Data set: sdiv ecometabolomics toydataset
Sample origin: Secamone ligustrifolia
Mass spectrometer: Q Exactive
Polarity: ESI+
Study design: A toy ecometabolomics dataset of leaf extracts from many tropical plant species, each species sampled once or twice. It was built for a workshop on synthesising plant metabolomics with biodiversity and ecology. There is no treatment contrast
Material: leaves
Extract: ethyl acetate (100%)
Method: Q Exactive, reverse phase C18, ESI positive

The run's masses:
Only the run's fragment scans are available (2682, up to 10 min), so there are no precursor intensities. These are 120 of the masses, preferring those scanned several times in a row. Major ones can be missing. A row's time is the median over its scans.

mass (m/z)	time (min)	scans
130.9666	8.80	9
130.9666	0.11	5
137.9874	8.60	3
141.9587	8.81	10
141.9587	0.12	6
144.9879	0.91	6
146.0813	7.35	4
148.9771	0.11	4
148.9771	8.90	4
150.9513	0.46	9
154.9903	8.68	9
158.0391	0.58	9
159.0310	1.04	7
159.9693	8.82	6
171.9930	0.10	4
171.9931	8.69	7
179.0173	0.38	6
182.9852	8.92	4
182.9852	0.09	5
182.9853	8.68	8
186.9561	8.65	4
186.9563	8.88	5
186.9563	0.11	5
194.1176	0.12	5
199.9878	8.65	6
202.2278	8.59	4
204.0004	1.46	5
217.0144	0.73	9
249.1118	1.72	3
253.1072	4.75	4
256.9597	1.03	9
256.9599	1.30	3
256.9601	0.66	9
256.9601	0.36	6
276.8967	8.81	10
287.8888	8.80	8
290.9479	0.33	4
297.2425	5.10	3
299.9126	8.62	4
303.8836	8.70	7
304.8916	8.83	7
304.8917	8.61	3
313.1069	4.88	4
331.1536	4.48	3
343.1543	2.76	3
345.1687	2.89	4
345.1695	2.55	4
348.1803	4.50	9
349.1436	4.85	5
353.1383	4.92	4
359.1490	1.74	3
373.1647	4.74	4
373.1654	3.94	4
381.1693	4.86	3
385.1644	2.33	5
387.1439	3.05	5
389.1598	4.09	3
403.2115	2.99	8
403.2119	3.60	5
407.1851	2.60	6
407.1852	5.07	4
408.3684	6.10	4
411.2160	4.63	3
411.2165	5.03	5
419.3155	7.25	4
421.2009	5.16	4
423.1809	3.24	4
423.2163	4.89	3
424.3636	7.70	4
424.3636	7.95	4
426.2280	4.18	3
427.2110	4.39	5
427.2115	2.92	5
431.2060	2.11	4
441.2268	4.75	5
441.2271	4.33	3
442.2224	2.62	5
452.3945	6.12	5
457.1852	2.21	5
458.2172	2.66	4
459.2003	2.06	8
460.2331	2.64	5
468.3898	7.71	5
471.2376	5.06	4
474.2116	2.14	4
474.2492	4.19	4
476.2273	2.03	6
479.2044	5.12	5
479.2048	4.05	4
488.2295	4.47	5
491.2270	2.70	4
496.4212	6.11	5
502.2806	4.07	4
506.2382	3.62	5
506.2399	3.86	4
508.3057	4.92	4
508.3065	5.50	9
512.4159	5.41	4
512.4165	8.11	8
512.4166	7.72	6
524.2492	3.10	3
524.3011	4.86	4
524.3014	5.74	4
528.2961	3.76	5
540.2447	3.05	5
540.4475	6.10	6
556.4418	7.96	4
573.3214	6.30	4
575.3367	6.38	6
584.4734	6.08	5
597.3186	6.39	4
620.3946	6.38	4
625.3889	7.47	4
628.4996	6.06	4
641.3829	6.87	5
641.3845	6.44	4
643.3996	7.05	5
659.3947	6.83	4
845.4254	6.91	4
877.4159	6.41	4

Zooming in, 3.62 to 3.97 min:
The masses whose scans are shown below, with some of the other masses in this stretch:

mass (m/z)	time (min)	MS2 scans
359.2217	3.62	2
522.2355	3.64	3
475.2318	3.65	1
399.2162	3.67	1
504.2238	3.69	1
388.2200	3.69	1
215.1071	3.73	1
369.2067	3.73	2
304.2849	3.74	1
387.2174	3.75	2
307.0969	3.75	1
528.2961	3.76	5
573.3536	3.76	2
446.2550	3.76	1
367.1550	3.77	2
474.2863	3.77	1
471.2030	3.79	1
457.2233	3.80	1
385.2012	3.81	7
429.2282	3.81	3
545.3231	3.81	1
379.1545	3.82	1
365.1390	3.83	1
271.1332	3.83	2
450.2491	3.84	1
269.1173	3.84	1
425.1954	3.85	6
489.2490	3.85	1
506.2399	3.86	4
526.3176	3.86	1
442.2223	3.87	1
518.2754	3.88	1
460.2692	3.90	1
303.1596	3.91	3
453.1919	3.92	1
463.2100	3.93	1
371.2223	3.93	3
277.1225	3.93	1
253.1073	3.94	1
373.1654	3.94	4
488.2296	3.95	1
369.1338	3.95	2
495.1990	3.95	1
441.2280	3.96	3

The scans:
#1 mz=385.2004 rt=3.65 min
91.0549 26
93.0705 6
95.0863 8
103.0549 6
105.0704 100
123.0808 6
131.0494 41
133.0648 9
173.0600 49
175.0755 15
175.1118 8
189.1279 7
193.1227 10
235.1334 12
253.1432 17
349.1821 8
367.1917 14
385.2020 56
Ion formula C23H29O5+; adduct and structure open. Confidence 0.99.
Annotated peaks:
- m/z 91.0549 C7H7+
- m/z 93.0705 C7H9+
- m/z 95.0863 C7H11+
- m/z 103.0549 C8H7+
- m/z 105.0704 C8H9+
- m/z 123.0808 C8H11O+
- m/z 131.0494 C9H7O+
- m/z 133.0648 C9H9O+
- m/z 173.0600 C11H9O2+
- m/z 175.0755 C11H11O2+
- m/z 175.1118 C12H15O+
- m/z 189.1279 C13H17O+ (loss of C10H12O4)
- m/z 193.1227 C12H17O2+ (loss of C11H12O3)
- m/z 235.1334 C14H19O3+ (loss of C9H10O2)
- m/z 349.1821 C23H25O3+ (loss of 2 H2O)
- m/z 367.1917 C23H27O4+ (loss of H2O)
- m/z 385.2020 C23H29O5+ (precursor)

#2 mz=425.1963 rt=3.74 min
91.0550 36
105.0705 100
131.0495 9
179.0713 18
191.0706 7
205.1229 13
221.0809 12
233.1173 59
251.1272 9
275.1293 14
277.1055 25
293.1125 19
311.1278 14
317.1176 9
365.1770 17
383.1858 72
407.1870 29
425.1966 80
Ion formula C25H29O6+; adduct and structure open. Confidence 0.99.
Annotated peaks:
- m/z 91.0550 C7H7+
- m/z 105.0705 C8H9+
- m/z 131.0495 C9H7O+
- m/z 179.0713 C10H11O3+
- m/z 191.0706 C11H11O3+
- m/z 205.1229 C13H17O2+
- m/z 221.0809 C12H13O4+
- m/z 233.1173 C14H17O3+ (loss of C11H12O3)
- m/z 275.1293 C16H19O4+ (loss of C9H10O2)
- m/z 311.1278 C19H19O4+ (loss of C6H10O2)
- m/z 365.1770 C23H25O4+ (loss of C2H4O2)
- m/z 383.1858 C23H27O5+ (loss of C2H2O)
- m/z 407.1870 C25H27O5+ (loss of H2O)
- m/z 425.1966 C25H29O6+ (precursor)

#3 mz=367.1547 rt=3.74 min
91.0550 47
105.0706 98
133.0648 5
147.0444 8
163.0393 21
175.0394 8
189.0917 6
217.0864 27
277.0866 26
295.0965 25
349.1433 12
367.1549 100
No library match. Formula candidates: C22H23O5+, score 0.87. Under C22H23O5+: assigned ions: 295.0965 C18H15O4+, 277.0866 C18H13O3+, 217.0864 C13H13O3+, 189.0917 C12H13O2+, 175.0394 C10H7O3+, 163.0393 C9H7O3+, 147.0444 C9H7O2+, 133.0648 C9H9O+, 105.0706 C8H9+, 91.0550 C7H7+.

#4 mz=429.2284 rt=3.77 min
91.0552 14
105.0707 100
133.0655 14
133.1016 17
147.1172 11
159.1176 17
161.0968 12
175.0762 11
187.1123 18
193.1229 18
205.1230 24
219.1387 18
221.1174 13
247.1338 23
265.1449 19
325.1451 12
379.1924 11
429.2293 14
Ion formula probably C25H33O6+. Confidence 0.84.
Annotated peaks:
- m/z 91.0552 C7H7+
- m/z 105.0707 C8H9+
- m/z 133.0655 C9H9O+
- m/z 133.1016 C10H13+
- m/z 147.1172 C11H15+
- m/z 159.1176 C12H15+
- m/z 161.0968 C11H13O+
- m/z 175.0762 C11H11O2+
- m/z 187.1123 C13H15O+
- m/z 193.1229 C12H17O2+
- m/z 205.1230 C13H17O2+
- m/z 219.1387 C14H19O2+
- m/z 221.1174 C13H17O3+
- m/z 247.1338 C15H19O3+ (loss of C10H14O3)
- m/z 265.1449 C15H21O4+ (loss of C10H12O2)
- m/z 325.1451 C20H21O4+ (loss of C5H12O2)
- m/z 379.1924 C24H27O4+
- m/z 429.2293 C25H33O6+ (precursor)

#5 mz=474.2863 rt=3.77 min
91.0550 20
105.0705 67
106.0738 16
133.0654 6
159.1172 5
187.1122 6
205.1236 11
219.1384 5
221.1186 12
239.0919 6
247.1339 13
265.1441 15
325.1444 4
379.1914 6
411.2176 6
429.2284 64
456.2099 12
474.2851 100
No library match. Formula candidates: C27H40NO6+, score 0.38. Low-mass fragments fit 159.1172 C12H15+, 105.0705 C8H9+, 91.0550 C7H7+.

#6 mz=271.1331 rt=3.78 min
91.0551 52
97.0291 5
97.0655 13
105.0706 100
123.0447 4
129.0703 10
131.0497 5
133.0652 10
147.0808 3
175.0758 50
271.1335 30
Ion formula C17H19O3+; adduct and structure open. Confidence 1.00.
Annotated peaks:
- m/z 91.0551 C7H7+ (loss of C10H12O3)
- m/z 97.0291 C5H5O2+ (loss of C12H14O)
- m/z 97.0655 C6H9O+ (loss of C11H10O2)
- m/z 105.0706 C8H9+ (loss of C9H10O3)
- m/z 123.0447 C7H7O2+ (loss of C10H12O)
- m/z 129.0703 C10H9+ (loss of C7H10O3)
- m/z 131.0497 C9H7O+ (loss of C8H12O2)
- m/z 133.0652 C9H9O+ (loss of C8H10O2)
- m/z 175.0758 C11H11O2+ (loss of C6H8O)
- m/z 271.1335 C17H19O3+ (precursor)

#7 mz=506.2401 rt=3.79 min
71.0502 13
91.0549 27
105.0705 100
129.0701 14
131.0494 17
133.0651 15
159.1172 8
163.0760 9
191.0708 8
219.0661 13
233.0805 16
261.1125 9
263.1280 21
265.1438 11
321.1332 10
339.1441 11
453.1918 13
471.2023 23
C26H36NO9+; most likely C26H32O9 as [M+NH4]+. No structure assigned. Confidence 0.95.
Annotated peaks:
- m/z 71.0502 C4H7O+
- m/z 91.0549 C7H7+
- m/z 105.0705 C8H9+
- m/z 129.0701 C10H9+
- m/z 131.0494 C9H7O+
- m/z 133.0651 C9H9O+
- m/z 159.1172 C12H15+
- m/z 163.0760 C10H11O2+
- m/z 191.0708 C11H11O3+
- m/z 219.0661 C12H11O4+
- m/z 261.1125 C15H17O4+
- m/z 263.1280 C15H19O4+
- m/z 265.1438 C15H21O4+
- m/z 321.1332 C17H21O6+ (loss of C9H15NO3)
- m/z 339.1441 C17H23O7+ (loss of C9H13NO2)
- m/z 453.1918 C26H29O7+ (loss of 2 H2O + NH3)
- m/z 471.2023 C26H31O8+ (loss of H2O + NH3)

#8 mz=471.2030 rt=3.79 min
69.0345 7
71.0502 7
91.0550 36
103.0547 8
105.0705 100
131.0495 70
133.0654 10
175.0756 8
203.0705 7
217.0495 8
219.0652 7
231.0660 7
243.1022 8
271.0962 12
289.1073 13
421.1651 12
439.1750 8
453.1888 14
Ion formula C26H31O8+; adduct and structure open. Confidence 1.00.
Annotated peaks:
- m/z 69.0345 C4H5O+
- m/z 71.0502 C4H7O+
- m/z 91.0550 C7H7+
- m/z 103.0547 C8H7+
- m/z 105.0705 C8H9+
- m/z 131.0495 C9H7O+
- m/z 133.0654 C9H9O+
- m/z 175.0756 C11H11O2+
- m/z 203.0705 C12H11O3+
- m/z 217.0495 C12H9O4+
- m/z 219.0652 C12H11O4+
- m/z 231.0660 C13H11O4+
- m/z 243.1022 C15H15O3+
- m/z 289.1073 C16H17O5+ (loss of C10H14O3)
- m/z 421.1651 C25H25O6+

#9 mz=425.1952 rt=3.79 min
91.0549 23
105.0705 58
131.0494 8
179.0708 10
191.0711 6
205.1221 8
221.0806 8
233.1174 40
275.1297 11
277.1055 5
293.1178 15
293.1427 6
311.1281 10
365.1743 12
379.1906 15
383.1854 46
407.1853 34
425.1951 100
C25H29O6+; most likely C25H28O6 as [M+H]+. No structure assigned. Confidence 0.86.
Annotated peaks:
- m/z 91.0549 C7H7+
- m/z 105.0705 C8H9+
- m/z 131.0494 C9H7O+
- m/z 179.0708 C10H11O3+
- m/z 191.0711 C11H11O3+
- m/z 205.1221 C13H17O2+
- m/z 233.1174 C14H17O3+ (loss of C11H12O3)
- m/z 275.1297 C16H19O4+ (loss of C9H10O2)
- m/z 293.1178 C19H17O3+ (loss of C6H12O3)
- m/z 311.1281 C19H19O4+ (loss of C6H10O2)
- m/z 379.1906 C24H27O4+ (loss of CH2O2)
- m/z 383.1854 C23H27O5+ (loss of C2H2O)
- m/z 407.1853 C25H27O5+ (loss of H2O)
- m/z 425.1951 C25H29O6+ (precursor)

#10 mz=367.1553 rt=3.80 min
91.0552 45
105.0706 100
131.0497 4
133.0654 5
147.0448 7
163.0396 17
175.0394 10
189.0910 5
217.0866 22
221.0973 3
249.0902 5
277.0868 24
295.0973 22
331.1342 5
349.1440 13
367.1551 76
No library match. Formula candidates: C22H23O5+, score 0.76. Under C22H23O5+: peaks explained: 349.1440 C22H21O4+, 331.1342 C22H19O3+, 295.0973 C18H15O4+, 277.0868 C18H13O3+, 217.0866 C13H13O3+, 189.0910 C12H13O2+, 175.0394 C10H7O3+, 163.0396 C9H7O3+, 147.0448 C9H7O2+, 133.0654 C9H9O+, 105.0706 C8H9+, 91.0552 C7H7+.

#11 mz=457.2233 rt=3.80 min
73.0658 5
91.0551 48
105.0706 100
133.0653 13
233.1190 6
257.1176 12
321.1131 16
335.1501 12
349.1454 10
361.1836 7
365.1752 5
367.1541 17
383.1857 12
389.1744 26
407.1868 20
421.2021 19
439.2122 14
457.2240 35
Ion formula C26H33O7+; adduct and structure open. Confidence 0.97.
Annotated peaks:
- m/z 73.0658 C4H9O+
- m/z 91.0551 C7H7+
- m/z 105.0706 C8H9+
- m/z 133.0653 C9H9O+
- m/z 233.1190 C14H17O3+
- m/z 257.1176 C16H17O3+
- m/z 335.1501 C18H23O6+ (loss of C8H10O)
- m/z 365.1752 C23H25O4+ (loss of C3H8O3)
- m/z 367.1541 C22H23O5+ (loss of C4H10O2)
- m/z 383.1857 C23H27O5+ (loss of C3H6O2)
- m/z 407.1868 C25H27O5+
- m/z 421.2021 C26H29O5+ (loss of 2 H2O)
- m/z 439.2122 C26H31O6+ (loss of H2O)
- m/z 457.2240 C26H33O7+ (precursor)

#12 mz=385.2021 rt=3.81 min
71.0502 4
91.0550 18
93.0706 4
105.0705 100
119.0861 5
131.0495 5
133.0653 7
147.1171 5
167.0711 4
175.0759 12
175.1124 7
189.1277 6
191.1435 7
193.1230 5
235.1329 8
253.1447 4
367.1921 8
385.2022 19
Ion formula C23H29O5+; adduct and structure open. Confidence 0.99.
Annotated peaks:
- m/z 91.0550 C7H7+
- m/z 105.0705 C8H9+
- m/z 119.0861 C9H11+
- m/z 131.0495 C9H7O+
- m/z 133.0653 C9H9O+
- m/z 147.1171 C11H15+
- m/z 175.0759 C11H11O2+
- m/z 175.1124 C12H15O+
- m/z 189.1277 C13H17O+ (loss of C10H12O4)
- m/z 191.1435 C13H19O+ (loss of C10H10O4)
- m/z 193.1230 C12H17O2+ (loss of C11H12O3)
- m/z 235.1329 C14H19O3+ (loss of C9H10O2)
- m/z 367.1921 C23H27O4+ (loss of H2O)
- m/z 385.2022 C23H29O5+ (precursor)

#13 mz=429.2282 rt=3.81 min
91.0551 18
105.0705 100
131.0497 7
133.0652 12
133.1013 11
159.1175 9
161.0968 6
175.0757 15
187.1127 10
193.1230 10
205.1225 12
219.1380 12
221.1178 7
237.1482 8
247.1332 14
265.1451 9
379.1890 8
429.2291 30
Ion formula probably C25H33O6+. Confidence 0.84.
Annotated peaks:
- m/z 91.0551 C7H7+
- m/z 105.0705 C8H9+
- m/z 131.0497 C9H7O+
- m/z 133.0652 C9H9O+
- m/z 133.1013 C10H13+
- m/z 159.1175 C12H15+
- m/z 161.0968 C11H13O+
- m/z 175.0757 C11H11O2+
- m/z 187.1127 C13H15O+
- m/z 193.1230 C12H17O2+
- m/z 205.1225 C13H17O2+
- m/z 219.1380 C14H19O2+
- m/z 221.1178 C13H17O3+
- m/z 247.1332 C15H19O3+ (loss of C10H14O3)
- m/z 265.1451 C15H21O4+ (loss of C10H12O2)
- m/z 429.2291 C25H33O6+ (precursor)

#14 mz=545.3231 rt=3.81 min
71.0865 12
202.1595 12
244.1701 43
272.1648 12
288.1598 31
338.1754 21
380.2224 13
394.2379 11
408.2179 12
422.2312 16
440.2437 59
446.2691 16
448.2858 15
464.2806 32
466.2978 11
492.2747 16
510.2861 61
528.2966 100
Ion formula probably C30H45N2O7+. Confidence 0.55.
Annotated peaks:
- m/z 71.0865 C5H11+
- m/z 202.1595 C14H20N+
- m/z 244.1701 C16H22NO+
- m/z 272.1648 C17H22NO2+
- m/z 288.1598 C17H22NO3+
- m/z 338.1754 C21H24NO3+
- m/z 380.2224 C24H30NO3+ (loss of C6H15NO4)
- m/z 394.2379 C25H32NO3+ (loss of C5H13NO4)
- m/z 422.2312 C23H34O7+•
- m/z 440.2437 C26H34NO5+ (loss of C4H11NO2)
- m/z 446.2691 C29H36NO3+
- m/z 448.2858 C29H38NO3+
- m/z 464.2806 C29H38NO4+
- m/z 466.2978 C29H40NO4+ (loss of CH5NO3)
- m/z 492.2747 C30H38NO5+ (loss of 2 H2O + NH3)
- m/z 510.2861 C30H40NO6+ (loss of H2O + NH3)
- m/z 528.2966 C30H42NO7+ (loss of NH3)

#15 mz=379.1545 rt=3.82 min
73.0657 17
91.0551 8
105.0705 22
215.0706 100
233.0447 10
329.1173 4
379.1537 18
Ion formula probably C23H23O5+. Confidence 0.59.
Annotated peaks:
- m/z 73.0657 C4H9O+
- m/z 91.0551 C7H7+
- m/z 105.0705 C8H9+
- m/z 215.0706 C13H11O3+ (loss of C10H12O2)
- m/z 233.0447 C12H9O5+ (loss of C11H14)
- m/z 329.1173 C22H17O3+
- m/z 379.1537 C23H23O5+ (precursor)

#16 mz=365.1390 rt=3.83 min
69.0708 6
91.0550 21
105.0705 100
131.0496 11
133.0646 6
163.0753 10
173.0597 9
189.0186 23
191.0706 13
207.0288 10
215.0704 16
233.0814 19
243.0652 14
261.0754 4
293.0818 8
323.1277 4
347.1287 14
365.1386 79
Ion formula probably C22H21O5+. Confidence 0.81.
Annotated peaks:
- m/z 69.0708 C5H9+
- m/z 91.0550 C7H7+
- m/z 105.0705 C8H9+
- m/z 131.0496 C9H7O+
- m/z 133.0646 C9H9O+
- m/z 163.0753 C10H11O2+
- m/z 173.0597 C11H9O2+ (loss of C11H12O3)
- m/z 191.0706 C11H11O3+ (loss of C11H10O2)
- m/z 207.0288 C10H7O5+ (loss of C12H14)
- m/z 215.0704 C13H11O3+ (loss of C9H10O2)
- m/z 233.0814 C13H13O4+ (loss of C9H8O)
- m/z 243.0652 C14H11O4+ (loss of C8H10O)
- m/z 293.0818 C18H13O4+ (loss of C4H8O)
- m/z 323.1277 C20H19O4+ (loss of C2H2O)
- m/z 347.1287 C22H19O4+ (loss of H2O)
- m/z 365.1386 C22H21O5+ (precursor)

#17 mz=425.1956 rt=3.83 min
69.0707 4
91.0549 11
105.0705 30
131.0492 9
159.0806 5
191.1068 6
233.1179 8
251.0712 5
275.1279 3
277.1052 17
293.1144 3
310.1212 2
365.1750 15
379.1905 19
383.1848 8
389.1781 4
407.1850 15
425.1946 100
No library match. Formula candidates: C17H33N2O8S+, score 0.12. Precursor loses CH2O2 to 379.1905, C2H4O2 to 365.1750. Low-mass fragments fit 105.0705 C8H9+, 91.0549 C7H7+, 69.0707 C5H9+.

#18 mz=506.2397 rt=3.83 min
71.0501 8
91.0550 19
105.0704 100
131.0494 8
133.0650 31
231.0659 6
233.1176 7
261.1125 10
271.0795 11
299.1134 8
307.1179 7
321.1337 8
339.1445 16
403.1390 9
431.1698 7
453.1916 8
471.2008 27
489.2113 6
C26H36NO9+; most likely C26H32O9 as [M+NH4]+. No structure assigned. Confidence 0.94.
Annotated peaks:
- m/z 71.0501 C4H7O+
- m/z 91.0550 C7H7+
- m/z 105.0704 C8H9+
- m/z 131.0494 C9H7O+
- m/z 133.0650 C9H9O+
- m/z 231.0659 C13H11O4+
- m/z 233.1176 C14H17O3+
- m/z 261.1125 C15H17O4+
- m/z 299.1134 C14H19O7+
- m/z 307.1179 C16H19O6+ (loss of C10H17NO3)
- m/z 321.1337 C17H21O6+ (loss of C9H15NO3)
- m/z 339.1445 C17H23O7+ (loss of C9H13NO2)
- m/z 403.1390 C21H23O8+ (loss of C5H13NO)
- m/z 453.1916 C26H29O7+ (loss of 2 H2O + NH3)

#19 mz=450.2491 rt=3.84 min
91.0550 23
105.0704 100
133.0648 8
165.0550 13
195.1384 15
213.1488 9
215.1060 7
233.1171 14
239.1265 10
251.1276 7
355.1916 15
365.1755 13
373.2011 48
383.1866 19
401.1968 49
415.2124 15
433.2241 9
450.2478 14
C24H36NO7+; most likely C24H32O7 as [M+NH4]+. No structure assigned. Confidence 0.77.
Structure candidates for C24H32O7 [M+NH4]+, most likely first:
- Eplerenone hydroxy acid, COC(=O)C1CC2=CC(=O)CCC2(C)C23OC2CC2(C)C(CCC2(O)CCC(=O)O)C13 0.38
- CC1C(O)CC2C(C)C(OC(=O)CCc3ccccc3)OC3OC4(C)CCC1C32OO4 0.08
- COC(=O)C1C(O)C2=CC(O)CCC2(C)C23OC2CC2(C)C(CCC24CCC(=O)O4)C13 0.03
- something else 0.51
Annotated peaks:
- m/z 91.0550 C7H7+
- m/z 105.0704 C8H9+
- m/z 133.0648 C9H9O+
- m/z 165.0550 C9H9O3+
- m/z 195.1384 C12H19O2+
- m/z 213.1488 C12H21O3+
- m/z 355.1916 C22H27O4+
- m/z 365.1755 C23H25O4+
- m/z 373.2011 C22H29O5+ (loss of C2H7NO2)
- m/z 383.1866 C23H27O5+
- m/z 401.1968 C23H29O6+
- m/z 415.2124 C24H31O6+ (loss of H2O + NH3)
- m/z 433.2241 C24H33O7+ (loss of NH3)
- m/z 450.2478 C24H36NO7+ (precursor)

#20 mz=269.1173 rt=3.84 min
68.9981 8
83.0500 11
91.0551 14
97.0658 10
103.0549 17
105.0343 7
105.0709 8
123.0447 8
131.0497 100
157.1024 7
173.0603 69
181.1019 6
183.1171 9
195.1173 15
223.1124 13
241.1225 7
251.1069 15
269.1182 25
Ion formula C17H17O3+; adduct and structure open. Confidence 0.99.
Annotated peaks:
- m/z 68.9981 C3HO2+
- m/z 83.0500 C5H7O+ (loss of C12H10O2)
- m/z 91.0551 C7H7+ (loss of C10H10O3)
- m/z 97.0658 C6H9O+ (loss of C11H8O2)
- m/z 103.0549 C8H7+ (loss of C9H10O3)
- m/z 105.0343 C7H5O+ (loss of C10H12O2)
- m/z 105.0709 C8H9+ (loss of C9H8O3)
- m/z 123.0447 C7H7O2+ (loss of C10H10O)
- m/z 131.0497 C9H7O+ (loss of C8H10O2)
- m/z 157.1024 C12H13+ (loss of C5H4O3)
- m/z 173.0603 C11H9O2+ (loss of C6H8O)
- m/z 181.1019 C14H13+ (loss of C3H4O3)
- m/z 183.1171 C14H15+ (loss of C3H2O3)
- m/z 195.1173 C15H15+ (loss of C2H2O3)
- m/z 223.1124 C16H15O+ (loss of CH2O2)
- m/z 241.1225 C16H17O2+ (loss of CO)
- m/z 251.1069 C17H15O2+ (loss of H2O)
- m/z 269.1182 C17H17O3+ (precursor)

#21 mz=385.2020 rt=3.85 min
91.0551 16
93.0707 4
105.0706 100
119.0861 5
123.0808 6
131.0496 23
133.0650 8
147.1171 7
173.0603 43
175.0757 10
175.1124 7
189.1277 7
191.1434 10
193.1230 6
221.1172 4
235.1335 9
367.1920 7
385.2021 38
Ion formula C23H29O5+; adduct and structure open. Confidence 0.99.
Annotated peaks:
- m/z 91.0551 C7H7+
- m/z 93.0707 C7H9+
- m/z 105.0706 C8H9+
- m/z 119.0861 C9H11+
- m/z 123.0808 C8H11O+
- m/z 131.0496 C9H7O+
- m/z 133.0650 C9H9O+
- m/z 147.1171 C11H15+
- m/z 173.0603 C11H9O2+
- m/z 175.0757 C11H11O2+
- m/z 175.1124 C12H15O+
- m/z 189.1277 C13H17O+ (loss of C10H12O4)
- m/z 191.1434 C13H19O+ (loss of C10H10O4)
- m/z 193.1230 C12H17O2+ (loss of C11H12O3)
- m/z 221.1172 C13H17O3+ (loss of C10H12O2)
- m/z 235.1335 C14H19O3+ (loss of C9H10O2)
- m/z 367.1920 C23H27O4+ (loss of H2O)
- m/z 385.2021 C23H29O5+ (precursor)

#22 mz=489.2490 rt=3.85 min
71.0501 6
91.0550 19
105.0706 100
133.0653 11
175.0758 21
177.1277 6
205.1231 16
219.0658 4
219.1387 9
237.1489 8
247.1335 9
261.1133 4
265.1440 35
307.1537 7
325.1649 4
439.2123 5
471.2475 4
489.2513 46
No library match. Formula candidates: C27H37O8+, score 0.79. Under C27H37O8+: peaks explained: 439.2123 C26H31O6+, 325.1649 C17H25O6+, 265.1440 C15H21O4+, 261.1133 C15H17O4+, 247.1335 C15H19O3+, 237.1489 C14H21O3+, 219.1387 C14H19O2+, 219.0658 C12H11O4+, 205.1231 C13H17O2+, 177.1277 C12H17O+, 175.0758 C11H11O2+, 133.0653 C9H9O+, 105.0706 C8H9+, 91.0550 C7H7+, 71.0501 C4H7O+.

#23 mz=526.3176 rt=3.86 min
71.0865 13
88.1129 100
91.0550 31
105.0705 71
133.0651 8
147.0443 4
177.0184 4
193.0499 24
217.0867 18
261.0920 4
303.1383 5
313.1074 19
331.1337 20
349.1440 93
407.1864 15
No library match. No formula scored well. Low-mass fragments fit 105.0705 C8H9+, 91.0550 C7H7+, 88.1129 C5H14N+.

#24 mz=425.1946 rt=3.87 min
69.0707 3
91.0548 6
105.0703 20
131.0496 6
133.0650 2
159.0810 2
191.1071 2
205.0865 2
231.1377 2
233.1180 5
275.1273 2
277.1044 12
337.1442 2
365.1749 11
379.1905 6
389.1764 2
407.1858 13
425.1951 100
C25H29O6+; most likely C25H28O6 as [M+H]+. No structure assigned. Confidence 0.83.
Annotated peaks:
- m/z 69.0707 C5H9+
- m/z 91.0548 C7H7+
- m/z 105.0703 C8H9+
- m/z 131.0496 C9H7O+
- m/z 133.0650 C9H9O+
- m/z 159.0810 C11H11O+
- m/z 191.1071 C12H15O2+
- m/z 205.0865 C12H13O3+
- m/z 233.1180 C14H17O3+ (loss of C11H12O3)
- m/z 337.1442 C21H21O4+ (loss of C4H8O2)
- m/z 365.1749 C23H25O4+ (loss of C2H4O2)
- m/z 379.1905 C24H27O4+ (loss of CH2O2)
- m/z 389.1764 C25H25O4+ (loss of 2 H2O)
- m/z 407.1858 C25H27O5+ (loss of H2O)
- m/z 425.1951 C25H29O6+ (precursor)

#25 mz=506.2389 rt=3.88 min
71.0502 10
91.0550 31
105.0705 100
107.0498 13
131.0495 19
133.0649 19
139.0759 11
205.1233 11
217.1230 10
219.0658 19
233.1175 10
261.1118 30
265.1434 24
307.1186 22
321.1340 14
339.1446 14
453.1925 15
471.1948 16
C26H36NO9+; most likely C26H32O9 as [M+NH4]+. No structure assigned. Confidence 0.95.
Annotated peaks:
- m/z 71.0502 C4H7O+
- m/z 91.0550 C7H7+
- m/z 105.0705 C8H9+
- m/z 107.0498 C7H7O+
- m/z 131.0495 C9H7O+
- m/z 133.0649 C9H9O+
- m/z 139.0759 C8H11O2+
- m/z 205.1233 C13H17O2+
- m/z 217.1230 C14H17O2+
- m/z 219.0658 C12H11O4+
- m/z 233.1175 C14H17O3+
- m/z 265.1434 C15H21O4+
- m/z 307.1186 C16H19O6+ (loss of C10H17NO3)
- m/z 321.1340 C17H21O6+ (loss of C9H15NO3)
- m/z 339.1446 C17H23O7+ (loss of C9H13NO2)
- m/z 453.1925 C26H29O7+ (loss of 2 H2O + NH3)

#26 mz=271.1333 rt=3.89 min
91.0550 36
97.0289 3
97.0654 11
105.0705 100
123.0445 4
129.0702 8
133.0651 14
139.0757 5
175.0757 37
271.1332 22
Ion formula C17H19O3+; adduct and structure open. Confidence 1.00.
Annotated peaks:
- m/z 91.0550 C7H7+ (loss of C10H12O3)
- m/z 97.0654 C6H9O+ (loss of C11H10O2)
- m/z 105.0705 C8H9+ (loss of C9H10O3)
- m/z 129.0702 C10H9+ (loss of C7H10O3)
- m/z 133.0651 C9H9O+ (loss of C8H10O2)
- m/z 139.0757 C8H11O2+ (loss of C9H8O)
- m/z 175.0757 C11H11O2+ (loss of C6H8O)
- m/z 271.1332 C17H19O3+ (precursor)

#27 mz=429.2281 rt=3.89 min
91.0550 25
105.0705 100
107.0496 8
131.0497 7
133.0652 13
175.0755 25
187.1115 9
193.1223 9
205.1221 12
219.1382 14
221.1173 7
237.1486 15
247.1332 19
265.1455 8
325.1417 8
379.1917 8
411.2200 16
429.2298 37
Ion formula probably C25H33O6+. Confidence 0.84.
Annotated peaks:
- m/z 91.0550 C7H7+
- m/z 105.0705 C8H9+
- m/z 107.0496 C7H7O+
- m/z 131.0497 C9H7O+
- m/z 133.0652 C9H9O+
- m/z 175.0755 C11H11O2+
- m/z 187.1115 C13H15O+
- m/z 193.1223 C12H17O2+
- m/z 205.1221 C13H17O2+
- m/z 219.1382 C14H19O2+
- m/z 221.1173 C13H17O3+
- m/z 237.1486 C14H21O3+ (loss of C11H12O3)
- m/z 247.1332 C15H19O3+ (loss of C10H14O3)
- m/z 265.1455 C15H21O4+ (loss of C10H12O2)
- m/z 379.1917 C24H27O4+
- m/z 411.2200 C25H31O5+ (loss of H2O)
- m/z 429.2298 C25H33O6+ (precursor)

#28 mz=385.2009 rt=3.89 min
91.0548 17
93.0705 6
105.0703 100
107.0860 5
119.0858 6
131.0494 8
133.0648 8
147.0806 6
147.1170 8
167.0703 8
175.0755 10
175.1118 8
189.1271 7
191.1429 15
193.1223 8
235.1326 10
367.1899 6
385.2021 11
Ion formula C23H29O5+; adduct and structure open. Confidence 0.99.
Annotated peaks:
- m/z 91.0548 C7H7+
- m/z 93.0705 C7H9+
- m/z 105.0703 C8H9+
- m/z 107.0860 C8H11+
- m/z 119.0858 C9H11+
- m/z 131.0494 C9H7O+
- m/z 133.0648 C9H9O+
- m/z 147.0806 C10H11O+
- m/z 147.1170 C11H15+
- m/z 167.0703 C9H11O3+
- m/z 175.0755 C11H11O2+
- m/z 175.1118 C12H15O+
- m/z 191.1429 C13H19O+ (loss of C10H10O4)
- m/z 193.1223 C12H17O2+ (loss of C11H12O3)
- m/z 385.2021 C23H29O5+ (precursor)

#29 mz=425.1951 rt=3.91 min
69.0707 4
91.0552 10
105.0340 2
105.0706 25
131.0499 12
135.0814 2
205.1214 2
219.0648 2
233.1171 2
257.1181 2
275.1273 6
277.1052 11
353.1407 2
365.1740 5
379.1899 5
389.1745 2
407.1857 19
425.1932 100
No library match. Formula candidates: C24H26N4NaO2+, score 0.22. Precursor loses H2O to 407.1857. Low-mass fragments fit 135.0814 C9H11O+, 105.0706 C8H9+, 91.0552 C7H7+, 69.0707 C5H9+.

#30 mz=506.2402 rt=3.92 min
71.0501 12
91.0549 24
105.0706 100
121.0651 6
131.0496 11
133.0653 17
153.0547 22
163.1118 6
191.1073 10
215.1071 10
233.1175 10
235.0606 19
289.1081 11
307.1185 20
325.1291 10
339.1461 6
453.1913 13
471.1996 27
C26H36NO9+; most likely C26H32O9 as [M+NH4]+. No structure assigned. This scan alone may not settle the call. Confidence 0.89.
Annotated peaks:
- m/z 71.0501 C4H7O+
- m/z 91.0549 C7H7+
- m/z 105.0706 C8H9+
- m/z 121.0651 C8H9O+
- m/z 131.0496 C9H7O+
- m/z 133.0653 C9H9O+
- m/z 153.0547 C8H9O3+
- m/z 163.1118 C11H15O+
- m/z 191.1073 C12H15O2+
- m/z 215.1071 C14H15O2+
- m/z 233.1175 C14H17O3+
- m/z 235.0606 C12H11O5+
- m/z 289.1081 C16H17O5+
- m/z 307.1185 C16H19O6+ (loss of C10H17NO3)
- m/z 325.1291 C16H21O7+ (loss of C10H15NO2)
- m/z 339.1461 C17H23O7+ (loss of C9H13NO2)
- m/z 453.1913 C26H29O7+ (loss of 2 H2O + NH3)

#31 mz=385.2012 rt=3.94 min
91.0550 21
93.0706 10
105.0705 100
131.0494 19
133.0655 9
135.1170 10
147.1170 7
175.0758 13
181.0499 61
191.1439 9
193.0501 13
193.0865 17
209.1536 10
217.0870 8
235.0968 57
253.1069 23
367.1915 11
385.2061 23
Ion formula probably C23H29O5+. Confidence 0.89.
Annotated peaks:
- m/z 91.0550 C7H7+
- m/z 93.0706 C7H9+
- m/z 105.0705 C8H9+
- m/z 131.0494 C9H7O+
- m/z 133.0655 C9H9O+
- m/z 135.1170 C10H15+
- m/z 147.1170 C11H15+
- m/z 175.0758 C11H11O2+
- m/z 181.0499 C9H9O4+
- m/z 191.1439 C13H19O+ (loss of C10H10O4)
- m/z 193.0501 C10H9O4+ (loss of C13H20O)
- m/z 193.0865 C11H13O3+ (loss of C12H16O2)
- m/z 209.1536 C13H21O2+ (loss of C10H8O3)
- m/z 217.0870 C13H13O3+ (loss of C10H16O2)
- m/z 235.0968 C13H15O4+ (loss of C10H14O)
- m/z 367.1915 C23H27O4+ (loss of H2O)
- m/z 385.2061 C23H29O5+ (precursor)

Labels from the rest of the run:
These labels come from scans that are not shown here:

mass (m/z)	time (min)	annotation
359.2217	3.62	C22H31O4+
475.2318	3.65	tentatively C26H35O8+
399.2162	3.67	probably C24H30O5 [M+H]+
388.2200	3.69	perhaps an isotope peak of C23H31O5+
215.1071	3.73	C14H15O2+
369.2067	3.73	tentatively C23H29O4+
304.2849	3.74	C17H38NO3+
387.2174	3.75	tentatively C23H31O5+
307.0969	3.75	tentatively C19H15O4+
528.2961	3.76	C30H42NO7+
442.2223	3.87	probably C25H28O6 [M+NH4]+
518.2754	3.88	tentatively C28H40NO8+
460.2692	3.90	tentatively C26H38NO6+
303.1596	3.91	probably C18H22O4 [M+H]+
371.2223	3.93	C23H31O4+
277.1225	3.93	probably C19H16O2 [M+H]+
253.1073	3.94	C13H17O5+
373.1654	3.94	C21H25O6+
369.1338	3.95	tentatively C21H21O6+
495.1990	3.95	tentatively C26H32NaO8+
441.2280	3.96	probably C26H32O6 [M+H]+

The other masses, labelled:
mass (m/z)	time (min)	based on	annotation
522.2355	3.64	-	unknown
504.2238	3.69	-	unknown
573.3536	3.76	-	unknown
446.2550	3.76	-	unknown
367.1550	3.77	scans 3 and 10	unknown
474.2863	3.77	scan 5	unknown
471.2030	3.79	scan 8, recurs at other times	C26H31O8+ (perhaps background, or a peak's tail)
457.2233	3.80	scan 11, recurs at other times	C26H33O7+ (perhaps background, or a peak's tail)
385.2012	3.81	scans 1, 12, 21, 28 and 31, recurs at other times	C23H29O5+ (perhaps background, or a peak's tail)
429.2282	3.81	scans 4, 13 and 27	tentatively C25H33O6+
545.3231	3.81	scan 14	tentatively C30H45N2O7+
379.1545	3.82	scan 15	tentatively C23H23O5+
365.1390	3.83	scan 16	tentatively C22H21O5+
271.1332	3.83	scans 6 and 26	C17H19O3+
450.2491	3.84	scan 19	probably C24H32O7 [M+NH4]+
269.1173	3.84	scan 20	C17H17O3+
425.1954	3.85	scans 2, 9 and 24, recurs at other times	probably C25H28O6 [M+H]+ (perhaps background, or a peak's tail)
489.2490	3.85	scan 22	unknown
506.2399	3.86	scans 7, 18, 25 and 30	probably C26H32O9 [M+NH4]+
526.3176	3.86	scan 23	unknown
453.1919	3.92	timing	probably [M+H-2H2O]+ of the molecule that gives 506.2399 (C26H32O9)
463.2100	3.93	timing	probably [M+Na]+ of the molecule that gives 441.2280 (C26H32O6)
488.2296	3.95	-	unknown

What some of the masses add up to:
- At 3.86 min, 2 masses probably come from one molecule, C26H32O9: 506.2399 [M+NH4]+ and 453.1919 [M+H-2H2O]+.
- At 3.96 min, 2 masses probably come from one molecule, C26H32O6: 441.2280 [M+H]+ and 463.2100 [M+Na]+.